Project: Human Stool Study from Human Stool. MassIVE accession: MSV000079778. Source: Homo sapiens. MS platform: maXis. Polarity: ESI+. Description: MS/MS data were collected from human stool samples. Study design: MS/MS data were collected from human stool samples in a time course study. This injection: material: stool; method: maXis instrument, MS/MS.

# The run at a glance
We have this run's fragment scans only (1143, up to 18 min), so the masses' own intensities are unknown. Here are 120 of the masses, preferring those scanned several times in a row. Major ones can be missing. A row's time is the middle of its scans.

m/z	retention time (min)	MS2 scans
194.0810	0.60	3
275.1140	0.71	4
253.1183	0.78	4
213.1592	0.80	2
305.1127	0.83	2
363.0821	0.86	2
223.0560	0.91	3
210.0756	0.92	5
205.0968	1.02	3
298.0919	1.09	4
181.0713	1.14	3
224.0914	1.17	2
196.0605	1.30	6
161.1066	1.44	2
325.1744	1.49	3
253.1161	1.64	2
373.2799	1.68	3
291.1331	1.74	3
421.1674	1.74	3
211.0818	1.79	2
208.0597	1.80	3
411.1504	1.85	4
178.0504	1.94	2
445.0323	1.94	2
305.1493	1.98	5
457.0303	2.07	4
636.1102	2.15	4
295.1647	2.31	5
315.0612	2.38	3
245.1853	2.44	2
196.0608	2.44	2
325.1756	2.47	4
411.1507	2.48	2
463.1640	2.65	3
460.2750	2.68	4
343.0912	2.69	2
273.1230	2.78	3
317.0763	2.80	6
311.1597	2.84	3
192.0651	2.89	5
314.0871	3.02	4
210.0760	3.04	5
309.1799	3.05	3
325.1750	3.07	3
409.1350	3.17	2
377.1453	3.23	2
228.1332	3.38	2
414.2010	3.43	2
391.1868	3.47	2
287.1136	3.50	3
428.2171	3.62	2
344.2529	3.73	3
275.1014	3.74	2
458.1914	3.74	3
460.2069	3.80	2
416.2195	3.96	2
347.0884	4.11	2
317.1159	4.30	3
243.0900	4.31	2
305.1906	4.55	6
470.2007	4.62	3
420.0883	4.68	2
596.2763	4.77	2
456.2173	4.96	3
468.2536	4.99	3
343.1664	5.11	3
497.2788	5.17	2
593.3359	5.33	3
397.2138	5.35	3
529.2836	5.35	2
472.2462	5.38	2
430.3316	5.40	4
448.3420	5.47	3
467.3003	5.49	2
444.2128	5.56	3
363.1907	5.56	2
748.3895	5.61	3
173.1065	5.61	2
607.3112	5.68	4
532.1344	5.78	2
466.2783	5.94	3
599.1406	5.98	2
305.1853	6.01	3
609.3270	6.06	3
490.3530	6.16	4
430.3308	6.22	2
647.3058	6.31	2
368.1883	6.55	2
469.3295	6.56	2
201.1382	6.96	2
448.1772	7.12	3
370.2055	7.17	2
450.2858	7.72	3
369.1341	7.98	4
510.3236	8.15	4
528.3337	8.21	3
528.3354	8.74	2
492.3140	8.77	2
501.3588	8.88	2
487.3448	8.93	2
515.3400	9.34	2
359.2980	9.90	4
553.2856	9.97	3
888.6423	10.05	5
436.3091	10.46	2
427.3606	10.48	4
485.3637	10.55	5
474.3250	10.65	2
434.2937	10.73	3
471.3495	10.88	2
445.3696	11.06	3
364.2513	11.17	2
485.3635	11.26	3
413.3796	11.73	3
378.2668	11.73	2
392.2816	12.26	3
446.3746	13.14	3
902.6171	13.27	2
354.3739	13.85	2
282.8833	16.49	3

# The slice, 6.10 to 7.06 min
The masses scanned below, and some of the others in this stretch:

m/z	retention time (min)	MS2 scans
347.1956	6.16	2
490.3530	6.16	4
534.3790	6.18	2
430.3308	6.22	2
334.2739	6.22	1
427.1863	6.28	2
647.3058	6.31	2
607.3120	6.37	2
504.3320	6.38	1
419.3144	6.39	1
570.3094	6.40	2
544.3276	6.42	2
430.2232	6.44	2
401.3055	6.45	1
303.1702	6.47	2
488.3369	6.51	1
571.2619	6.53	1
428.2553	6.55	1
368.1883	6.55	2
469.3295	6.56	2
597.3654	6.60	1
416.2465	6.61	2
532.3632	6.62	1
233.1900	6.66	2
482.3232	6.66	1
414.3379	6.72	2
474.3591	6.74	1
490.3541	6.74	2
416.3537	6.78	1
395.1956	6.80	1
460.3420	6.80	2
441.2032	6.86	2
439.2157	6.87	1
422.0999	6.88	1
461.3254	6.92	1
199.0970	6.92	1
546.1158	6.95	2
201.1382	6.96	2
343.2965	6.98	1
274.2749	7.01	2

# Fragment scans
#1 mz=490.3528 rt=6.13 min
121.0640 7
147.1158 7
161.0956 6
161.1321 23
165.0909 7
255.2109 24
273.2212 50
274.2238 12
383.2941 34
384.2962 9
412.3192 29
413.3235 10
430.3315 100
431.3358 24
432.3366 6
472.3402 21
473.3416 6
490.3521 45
Best ion formula, uncertain: C29H48NO5+. This scan alone may not settle the call.
Peak assignments: 121.0640 C8H9O+ | 147.1158 C11H15+ | 161.0956 C11H13O+ | 161.1321 C12H17+ | 165.0909 C10H13O2+ | 255.2109 C19H27+ | 273.2212 C19H29O+ | 383.2941 C26H39O2+ | 412.3192 C27H42NO2+ | 430.3315 C27H44NO3+ | 472.3402 C29H46NO4+ | 490.3521 precursor

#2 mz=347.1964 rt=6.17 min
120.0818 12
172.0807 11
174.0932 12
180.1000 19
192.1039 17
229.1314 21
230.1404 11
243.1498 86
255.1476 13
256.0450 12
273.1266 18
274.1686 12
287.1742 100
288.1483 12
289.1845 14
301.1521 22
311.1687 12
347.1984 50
Ion C19H27N2O4+, likely [M+H]+ of C19H26N2O4; structure open. This scan alone may not settle the call.
Peak assignments: 120.0818 C8H10N+ | 174.0932 C11H12NO+ | 180.1000 C10H14NO2+ | 192.1039 C11H14NO2+ | 229.1314 C14H17N2O+ | 230.1404 C11H20NO4+ | 243.1498 C15H19N2O+ | 255.1476 C16H19N2O+ | 287.1742 C17H23N2O2+ | 301.1521 C17H21N2O3+ | 347.1984 precursor

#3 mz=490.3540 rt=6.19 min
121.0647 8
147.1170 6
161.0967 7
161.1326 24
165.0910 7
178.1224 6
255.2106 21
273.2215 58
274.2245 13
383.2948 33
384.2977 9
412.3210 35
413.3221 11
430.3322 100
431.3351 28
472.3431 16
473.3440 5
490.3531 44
Best ion formula, uncertain: C29H48NO5+. This scan alone may not settle the call.
Peak assignments: 121.0647 C8H9O+ | 147.1170 C11H15+ | 161.0967 C11H13O+ | 161.1326 C12H17+ | 165.0910 C10H13O2+ | 178.1224 C11H16NO+ | 255.2106 C19H27+ | 273.2215 C19H29O+ | 383.2948 C26H39O2+ | 412.3210 C27H42NO2+ | 430.3322 C27H44NO3+ | 472.3431 C29H46NO4+ | 490.3531 precursor

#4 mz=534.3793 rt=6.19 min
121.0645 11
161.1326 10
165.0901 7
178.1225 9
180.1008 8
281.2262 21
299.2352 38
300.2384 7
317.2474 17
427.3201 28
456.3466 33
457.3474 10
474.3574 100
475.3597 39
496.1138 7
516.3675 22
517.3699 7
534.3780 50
Ion C31H52NO6+, likely [M+H]+ of C31H51NO6; structure open.
Peak assignments: 121.0645 C8H9O+ | 161.1326 C12H17+ | 165.0901 C10H13O2+ | 178.1225 C11H16NO+ | 180.1008 C10H14NO2+ | 281.2262 C21H29+ | 299.2352 C21H31O+ | 317.2474 C21H33O2+ | 427.3201 C28H43O3+ | 456.3466 C29H46NO3+ | 474.3574 C29H48NO4+ | 516.3675 C31H50NO5+ | 534.3780 precursor

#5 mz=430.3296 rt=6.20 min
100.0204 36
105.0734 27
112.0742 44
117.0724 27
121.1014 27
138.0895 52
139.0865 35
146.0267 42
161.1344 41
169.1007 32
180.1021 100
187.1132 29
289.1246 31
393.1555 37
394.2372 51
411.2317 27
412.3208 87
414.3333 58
Best ion formula, uncertain: C27H44NO3+. Some main peaks are unassigned, so the spectrum may be mixed.

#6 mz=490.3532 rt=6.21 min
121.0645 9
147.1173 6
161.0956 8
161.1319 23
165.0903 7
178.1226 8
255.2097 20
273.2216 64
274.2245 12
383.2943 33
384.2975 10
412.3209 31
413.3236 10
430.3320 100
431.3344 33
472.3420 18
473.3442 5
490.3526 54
Best ion formula, uncertain: C29H48NO5+. This scan alone may not settle the call.
Peak assignments: 121.0645 C8H9O+ | 147.1173 C11H15+ | 161.0956 C11H13O+ | 161.1319 C12H17+ | 165.0903 C10H13O2+ | 178.1226 C11H16NO+ | 255.2097 C19H27+ | 273.2216 C19H29O+ | 383.2943 C26H39O2+ | 412.3209 C27H42NO2+ | 430.3320 C27H44NO3+ | 472.3420 C29H46NO4+ | 490.3526 precursor

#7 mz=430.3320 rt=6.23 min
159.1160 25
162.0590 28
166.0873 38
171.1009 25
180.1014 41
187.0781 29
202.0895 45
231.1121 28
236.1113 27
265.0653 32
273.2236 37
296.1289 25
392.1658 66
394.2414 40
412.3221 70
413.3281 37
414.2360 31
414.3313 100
Best ion formula, uncertain: C27H44NO3+. Some main peaks are unassigned, so the spectrum may be mixed.

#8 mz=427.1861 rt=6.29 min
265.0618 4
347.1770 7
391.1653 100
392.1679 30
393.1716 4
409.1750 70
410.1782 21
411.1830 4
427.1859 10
Ion C23H27N2O6+, likely [M+H]+ of C23H26N2O6; structure open.
Peak assignments: 347.1770 C22H23N2O2+ | 391.1653 C23H23N2O4+ | 409.1750 C23H25N2O5+ | 427.1859 precursor

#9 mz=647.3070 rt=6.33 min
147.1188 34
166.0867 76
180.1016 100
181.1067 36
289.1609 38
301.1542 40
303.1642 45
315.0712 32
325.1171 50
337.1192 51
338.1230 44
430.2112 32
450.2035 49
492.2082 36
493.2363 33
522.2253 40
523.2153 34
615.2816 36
Ion C35H43N4O8+, likely [M+H]+ of C35H42N4O8; structure open. This scan alone may not settle the call.
Candidates for C35H42N4O8 [M+H]+, with the chance of each: CCC1=C(C)C(Cc2[nH]c(C3c4[nH]c(Cc5[nH]c(C=O)c(C)c5CCO)c(C)c4C(=O)C3C(=O)OC)c(CCC(=O)O)c2C)NC1=O (in silico) (0.12) | C=CC1=C(C)C(Cc2[nH]c(C3c4[nH]c(CC5(CO)NC(=O)C(C)=C5CC)c(C)c4C(=O)C3C(=O)OC)c(CCC(=O)O)c2C)NC1=O (0.04) | C=CC1=C(C)C(Cc2[nH]c(C3c4[nH]c(CC5=C(CC)C(C)(CO)C(=O)N5)c(C)c4C(=O)C3C(=O)OC)c(CCC(=O)O)c2C)NC1=O (0.04) | none of these (0.80)
Peak assignments: 166.0867 C9H12NO2+ | 180.1016 C10H14NO2+ | 301.1542 C17H21N2O3+ | 303.1642 C12H23N4O5+ | 315.0712 C14H11N4O5+ | 338.1230 C16H20NO7+ | 430.2112 C26H28N3O3+ | 492.2082 C27H30N3O6+ | 615.2816 C34H39N4O7+

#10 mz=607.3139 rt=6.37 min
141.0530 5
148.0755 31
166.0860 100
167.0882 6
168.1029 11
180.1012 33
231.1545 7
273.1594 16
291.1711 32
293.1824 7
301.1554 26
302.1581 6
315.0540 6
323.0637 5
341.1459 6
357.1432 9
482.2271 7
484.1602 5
Best ion formula, uncertain: C33H43N4O7+.
Peak assignments: 148.0755 C9H10NO+ | 166.0860 C9H12NO2+ | 168.1029 C9H14NO2+ | 180.1012 C10H14NO2+ | 273.1594 C16H21N2O2+

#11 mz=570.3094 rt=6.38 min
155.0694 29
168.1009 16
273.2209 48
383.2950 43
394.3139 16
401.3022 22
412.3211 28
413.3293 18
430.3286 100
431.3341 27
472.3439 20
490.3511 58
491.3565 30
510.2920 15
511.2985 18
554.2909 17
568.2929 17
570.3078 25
Best ion formula, uncertain: C29H48NO8S+.
Peak assignments: 155.0694 C8H11O3+ | 168.1009 C9H14NO2+ | 273.2209 C19H29O+ | 401.3022 C26H41O3+ | 472.3439 C29H46NO4+ | 490.3511 C29H48NO5+ | 510.2920 C27H44NO6S+ | 570.3078 precursor

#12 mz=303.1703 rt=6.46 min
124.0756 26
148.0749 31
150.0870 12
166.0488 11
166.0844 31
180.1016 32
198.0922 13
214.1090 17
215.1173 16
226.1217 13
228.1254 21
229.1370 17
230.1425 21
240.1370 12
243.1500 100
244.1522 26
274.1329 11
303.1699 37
Ion C17H23N2O3+, likely [M+H]+ of C17H22N2O3; structure open.
Peak assignments: 124.0756 C7H10NO+ | 148.0749 C9H10NO+ | 166.0488 C8H8NO3+ | 166.0844 C9H12NO2+ | 180.1016 C10H14NO2+ | 198.0922 C13H12NO+ | 215.1173 C13H15N2O+ | 226.1217 C15H16NO+ | 240.1370 C16H18NO+ | 243.1500 C15H19N2O+ | 303.1699 precursor

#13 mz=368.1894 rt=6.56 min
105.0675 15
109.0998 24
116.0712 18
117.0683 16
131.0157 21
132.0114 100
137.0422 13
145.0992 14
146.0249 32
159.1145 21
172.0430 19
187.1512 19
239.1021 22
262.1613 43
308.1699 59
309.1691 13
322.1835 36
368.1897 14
Best ion formula, uncertain: C19H30NO4S+.
Candidates for C19H29NO4S [M+H]+, with the chance of each: COC(=O)C(C)C(CCC(C)c1ccc(C)cc1)SCC(N)C(=O)O (in silico) (0.05) | COC(=O)C(CC1CCCCC1)NS(=O)(=O)c1ccc(C(C)C)cc1 (0.03) | CC12CCC3C(=C1CCC(OS(N)(=O)=O)C2)CCC1CC(=O)CC13C (0.03) | none of these (0.89)
Peak assignments: 109.0998 C8H13+ | 116.0712 C5H10NO2+ | 117.0683 C9H9+ | 131.0157 C5H7O2S+ | 132.0114 C4H6NO2S+ | 137.0422 C8H9S+ | 145.0992 C11H13+ | 172.0430 C7H10NO2S+ | 187.1512 C11H23S+ | 308.1699 C17H26NO2S+ | 322.1835 C18H28NO2S+ | 368.1897 precursor

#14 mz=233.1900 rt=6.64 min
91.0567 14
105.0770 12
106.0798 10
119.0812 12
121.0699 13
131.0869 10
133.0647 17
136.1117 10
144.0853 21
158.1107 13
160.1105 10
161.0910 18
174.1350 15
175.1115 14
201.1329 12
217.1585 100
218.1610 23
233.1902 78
Best ion formula, uncertain: C16H25O+.
Peak assignments: 131.0869 C10H11+ | 133.0647 C9H9O+ | 175.1115 C12H15O+ | 217.1585 C15H21O+ | 233.1902 precursor

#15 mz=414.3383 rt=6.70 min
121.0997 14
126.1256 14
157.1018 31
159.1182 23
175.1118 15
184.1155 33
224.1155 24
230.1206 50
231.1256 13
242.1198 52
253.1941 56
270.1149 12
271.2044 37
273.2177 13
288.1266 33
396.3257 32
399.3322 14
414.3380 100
Composition C27H44NO2+; not identified further.

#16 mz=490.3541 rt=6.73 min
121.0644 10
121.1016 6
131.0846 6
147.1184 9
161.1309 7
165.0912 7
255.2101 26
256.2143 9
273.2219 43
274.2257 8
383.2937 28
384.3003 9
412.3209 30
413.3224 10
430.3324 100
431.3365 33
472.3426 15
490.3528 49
Composition C29H48NO5+; not identified further. This scan alone may not settle the call.
Peak assignments: 121.0644 C8H9O+ | 121.1016 C9H13+ | 131.0846 C10H11+ | 147.1184 C11H15+ | 161.1309 C12H17+ | 165.0912 C10H13O2+ | 255.2101 C19H27+ | 273.2219 C19H29O+ | 383.2937 C26H39O2+ | 412.3209 C27H42NO2+ | 430.3324 C27H44NO3+ | 472.3426 C29H46NO4+ | 490.3528 precursor

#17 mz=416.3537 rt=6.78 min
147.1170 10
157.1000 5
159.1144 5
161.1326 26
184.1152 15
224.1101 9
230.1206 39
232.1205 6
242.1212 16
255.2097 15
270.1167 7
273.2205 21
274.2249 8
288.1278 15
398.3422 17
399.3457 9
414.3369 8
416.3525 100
Tentatively Tomatidine, CC1CCC2(NC1)OC1CC3C4CCC5CC(O)CCC5(C)C4CCC3(C)C1C2C (C27H45NO2, [M+H]+).

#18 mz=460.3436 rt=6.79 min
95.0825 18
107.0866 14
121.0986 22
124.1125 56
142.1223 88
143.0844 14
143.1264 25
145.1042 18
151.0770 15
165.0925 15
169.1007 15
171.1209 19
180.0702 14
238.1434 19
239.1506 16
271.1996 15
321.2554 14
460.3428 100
Best ion formula, uncertain: C28H46NO4+. This scan alone may not settle the call.
Peak assignments: 107.0866 C8H11+ | 124.1125 C8H14N+ | 142.1223 C8H16NO+ | 143.0844 C11H11+ | 151.0770 C9H11O2+ | 165.0925 C10H13O2+ | 169.1007 C13H13+ | 238.1434 C13H20NO3+ | 460.3428 precursor

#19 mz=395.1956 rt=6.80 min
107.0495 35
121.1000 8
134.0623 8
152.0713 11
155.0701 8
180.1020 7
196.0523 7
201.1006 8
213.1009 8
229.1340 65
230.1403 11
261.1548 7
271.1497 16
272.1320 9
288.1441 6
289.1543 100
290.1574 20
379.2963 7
Ion C23H27N2O4+, likely [M+H]+ of C23H26N2O4; structure open.
Peak assignments: 107.0495 C7H7O+ | 121.1000 C9H13+ | 152.0713 C8H10NO2+ | 155.0701 C8H11O3+ | 180.1020 C10H14NO2+ | 201.1006 C12H13N2O+ | 213.1009 C13H13N2O+ | 229.1340 C14H17N2O+ | 271.1497 C21H19+ | 289.1543 C16H21N2O3+

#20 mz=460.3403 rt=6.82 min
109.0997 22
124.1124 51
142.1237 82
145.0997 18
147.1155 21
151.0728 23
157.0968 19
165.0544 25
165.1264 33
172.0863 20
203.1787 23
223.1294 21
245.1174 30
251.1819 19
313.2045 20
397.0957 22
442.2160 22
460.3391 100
Best ion formula, uncertain: C28H46NO4+. This scan alone may not settle the call.
Peak assignments: 109.0997 C8H13+ | 124.1124 C8H14N+ | 142.1237 C8H16NO+ | 145.0997 C11H13+ | 147.1155 C11H15+ | 165.0544 C9H9O3+ | 165.1264 C11H17O+ | 203.1787 C15H23+ | 245.1174 C15H17O3+ | 251.1819 C19H23+ | 460.3391 precursor

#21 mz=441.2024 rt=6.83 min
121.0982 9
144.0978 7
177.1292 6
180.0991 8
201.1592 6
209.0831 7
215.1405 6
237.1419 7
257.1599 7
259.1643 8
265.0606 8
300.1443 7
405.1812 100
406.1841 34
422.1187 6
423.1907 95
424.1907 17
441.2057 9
Ion C24H29N2O6+, likely [M+H]+ of C24H28N2O6; structure open.
Peak assignments: 121.0982 C4H13N2O2+ | 177.1292 C12H17O+ | 201.1592 C10H21N2O2+ | 237.1419 C9H21N2O5+ | 259.1643 C12H23N2O4+ | 265.0606 C15H9N2O3+ | 300.1443 C14H22NO6+ | 405.1812 C24H25N2O4+ | 423.1907 C24H27N2O5+ | 441.2057 precursor

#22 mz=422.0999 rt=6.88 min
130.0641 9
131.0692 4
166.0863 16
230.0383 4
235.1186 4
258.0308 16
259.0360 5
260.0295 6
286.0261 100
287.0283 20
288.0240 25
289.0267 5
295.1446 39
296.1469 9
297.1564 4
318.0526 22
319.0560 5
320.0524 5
[M+H]+ of C20H20ClNO7, probably O-Des[2-aminoethyl]-O-carboxymethyl dehydroamlodipine, CCOC(=O)c1c(COCC(=O)O)nc(C)c(C(=O)OC)c1-c1ccccc1Cl. Class: Benzene and substituted derivatives.
Candidates for C20H20ClNO7 [M+H]+, with the chance of each: O-Des[2-aminoethyl]-O-carboxymethyl dehydroamlodipine, CCOC(=O)c1c(COCC(=O)O)nc(C)c(C(=O)OC)c1-c1ccccc1Cl (0.83) | none of these (0.17)
Peak assignments: 130.0641 C9H8N+ | 166.0863 C9H12NO2+ | 258.0308 C14H9ClNO2+ | 260.0295 C10H11ClNO5+ | 286.0261 C15H9ClNO3+ | 318.0526 C16H13ClNO4+ | 320.0524 C12H15ClNO7+

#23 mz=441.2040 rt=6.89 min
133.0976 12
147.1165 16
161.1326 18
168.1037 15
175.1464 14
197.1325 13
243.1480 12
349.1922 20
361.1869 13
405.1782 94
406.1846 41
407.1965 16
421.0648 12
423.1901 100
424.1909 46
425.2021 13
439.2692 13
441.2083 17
Best ion formula, uncertain: C24H29N2O6+. This scan alone may not settle the call.
Peak assignments: 133.0976 C5H13N2O2+ | 147.1165 C11H15+ | 161.1326 C12H17+ | 168.1037 C9H14NO2+ | 175.1464 C13H19+ | 197.1325 C15H17+ | 243.1480 C15H19N2O+ | 349.1922 C22H25N2O2+ | 405.1782 C24H25N2O4+ | 423.1901 C24H27N2O5+

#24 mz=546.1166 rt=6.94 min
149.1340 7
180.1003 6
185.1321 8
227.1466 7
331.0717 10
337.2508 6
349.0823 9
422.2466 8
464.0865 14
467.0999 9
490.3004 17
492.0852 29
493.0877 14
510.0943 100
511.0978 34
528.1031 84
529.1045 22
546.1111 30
Ion C27H20N3O10+, likely [M+H]+ of C27H19N3O10; structure open. This scan alone may not settle the call.
Candidates for C27H19N3O10 [M+H]+, with the chance of each: O=C(O)c1cc(N=C2C=C(Nc3ccc(O)c(C(=O)O)c3)C(=Nc3ccc(O)c(C(=O)O)c3)C=C2O)ccc1O (0.13) | none of these (0.87)
Peak assignments: 464.0865 C26H14N3O6+ | 492.0852 C27H14N3O7+ | 493.0877 C24H17N2O10+ | 510.0943 C27H16N3O8+ | 528.1031 C27H18N3O9+ | 546.1111 precursor

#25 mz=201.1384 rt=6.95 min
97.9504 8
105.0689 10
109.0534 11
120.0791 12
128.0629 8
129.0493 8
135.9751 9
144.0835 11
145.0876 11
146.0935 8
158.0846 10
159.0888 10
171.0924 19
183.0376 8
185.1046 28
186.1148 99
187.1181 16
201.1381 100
Best ion formula, uncertain: C13H17N2+.
Peak assignments: 105.0689 C8H9+ | 120.0791 C8H10N+ | 171.0924 C11H11N2+ | 201.1381 precursor

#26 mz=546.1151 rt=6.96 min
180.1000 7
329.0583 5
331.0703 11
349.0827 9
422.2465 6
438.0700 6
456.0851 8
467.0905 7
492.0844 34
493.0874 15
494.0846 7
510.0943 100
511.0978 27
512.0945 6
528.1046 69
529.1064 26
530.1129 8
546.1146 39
Ion C27H20N3O10+, likely [M+H]+ of C27H19N3O10; structure open.
Peak assignments: 331.0703 C19H11N2O4+ | 456.0851 C24H14N3O7+ | 467.0905 C26H15N2O7+ | 492.0844 C27H14N3O7+ | 494.0846 C23H16N3O10+ | 510.0943 C27H16N3O8+ | 528.1046 C27H18N3O9+ | 546.1146 precursor

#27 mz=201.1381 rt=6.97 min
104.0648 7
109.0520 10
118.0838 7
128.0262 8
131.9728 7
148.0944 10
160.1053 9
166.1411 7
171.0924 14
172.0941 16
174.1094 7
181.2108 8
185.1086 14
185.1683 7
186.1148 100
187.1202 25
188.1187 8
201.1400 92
Best ion formula, uncertain: C13H17N2+.
Peak assignments: 171.0924 C11H11N2+ | 185.1086 C12H13N2+ | 201.1400 precursor

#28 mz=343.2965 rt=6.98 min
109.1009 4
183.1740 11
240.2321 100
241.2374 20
Composition C19H39N2O3+; not identified further.
Peak assignments: 183.1740 C12H23O+ | 240.2321 C15H30NO+

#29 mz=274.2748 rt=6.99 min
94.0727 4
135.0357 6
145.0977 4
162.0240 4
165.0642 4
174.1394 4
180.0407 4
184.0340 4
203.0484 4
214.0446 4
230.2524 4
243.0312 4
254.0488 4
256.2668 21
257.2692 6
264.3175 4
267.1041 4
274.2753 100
Best ion formula, uncertain: C16H36NO2+. This scan alone may not settle the call.

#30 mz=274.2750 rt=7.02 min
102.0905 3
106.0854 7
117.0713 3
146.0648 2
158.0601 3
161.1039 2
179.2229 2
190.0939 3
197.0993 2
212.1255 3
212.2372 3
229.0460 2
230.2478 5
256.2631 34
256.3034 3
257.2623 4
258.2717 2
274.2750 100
Best ion formula, uncertain: C16H36NO2+.
Candidates, with the chance of each: Palmitic acid, CCCCCCCCCCCCCCCC(=O)O as [M+NH4]+ (0.12) | Lauryldiethanolamine, CCCCCCCCCCCCN(CCO)CCO as [M+H]+ (0.03) | none of these (0.85)
Peak assignments: 102.0905 C5H12NO+ | 106.0854 C4H12NO2+ | 212.2372 C14H30N+ | 230.2478 C14H32NO+ | 256.2631 C16H34NO+ | 274.2750 precursor

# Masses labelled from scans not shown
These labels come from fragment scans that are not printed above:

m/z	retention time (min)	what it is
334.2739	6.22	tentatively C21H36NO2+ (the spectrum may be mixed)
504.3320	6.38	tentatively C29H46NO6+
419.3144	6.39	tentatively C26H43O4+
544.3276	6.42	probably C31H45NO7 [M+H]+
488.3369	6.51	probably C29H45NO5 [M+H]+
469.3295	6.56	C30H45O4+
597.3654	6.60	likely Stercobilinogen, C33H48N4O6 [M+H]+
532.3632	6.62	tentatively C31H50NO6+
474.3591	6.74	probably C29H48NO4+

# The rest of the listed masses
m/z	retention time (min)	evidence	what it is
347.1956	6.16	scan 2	probably C19H26N2O4 [M+H]+
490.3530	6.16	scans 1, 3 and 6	tentatively C29H48NO5+
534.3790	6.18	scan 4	probably C31H51NO6 [M+H]+
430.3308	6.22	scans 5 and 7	tentatively C27H44NO3+ (the spectrum may be mixed)
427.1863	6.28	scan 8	probably C23H26N2O6 [M+H]+
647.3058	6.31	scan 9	probably C35H42N4O8 [M+H]+
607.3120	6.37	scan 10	tentatively C33H43N4O7+
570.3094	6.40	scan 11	tentatively C29H48NO8S+
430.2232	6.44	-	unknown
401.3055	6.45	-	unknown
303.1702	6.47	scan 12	probably C17H22N2O3 [M+H]+
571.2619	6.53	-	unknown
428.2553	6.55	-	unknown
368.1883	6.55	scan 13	tentatively C19H30NO4S+
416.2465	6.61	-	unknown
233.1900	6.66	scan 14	tentatively C16H25O+
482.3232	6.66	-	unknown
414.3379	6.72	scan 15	probably C27H44NO2+
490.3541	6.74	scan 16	probably C29H48NO5+
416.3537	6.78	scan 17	tentatively Tomatidine, C27H45NO2 [M+H]+
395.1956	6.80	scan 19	probably C23H26N2O4 [M+H]+
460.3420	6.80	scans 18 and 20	tentatively C28H46NO4+
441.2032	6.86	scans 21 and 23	probably C24H28N2O6 [M+H]+
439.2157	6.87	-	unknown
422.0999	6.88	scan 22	likely O-Des[2-aminoethyl]-O-carboxymethyl dehydroamlodipine, C20H20ClNO7 [M+H]+
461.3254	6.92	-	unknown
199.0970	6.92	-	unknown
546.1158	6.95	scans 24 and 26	probably C27H19N3O10 [M+H]+
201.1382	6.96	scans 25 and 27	tentatively C13H17N2+
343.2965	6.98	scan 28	C19H39N2O3+
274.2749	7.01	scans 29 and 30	tentatively C16H36NO2+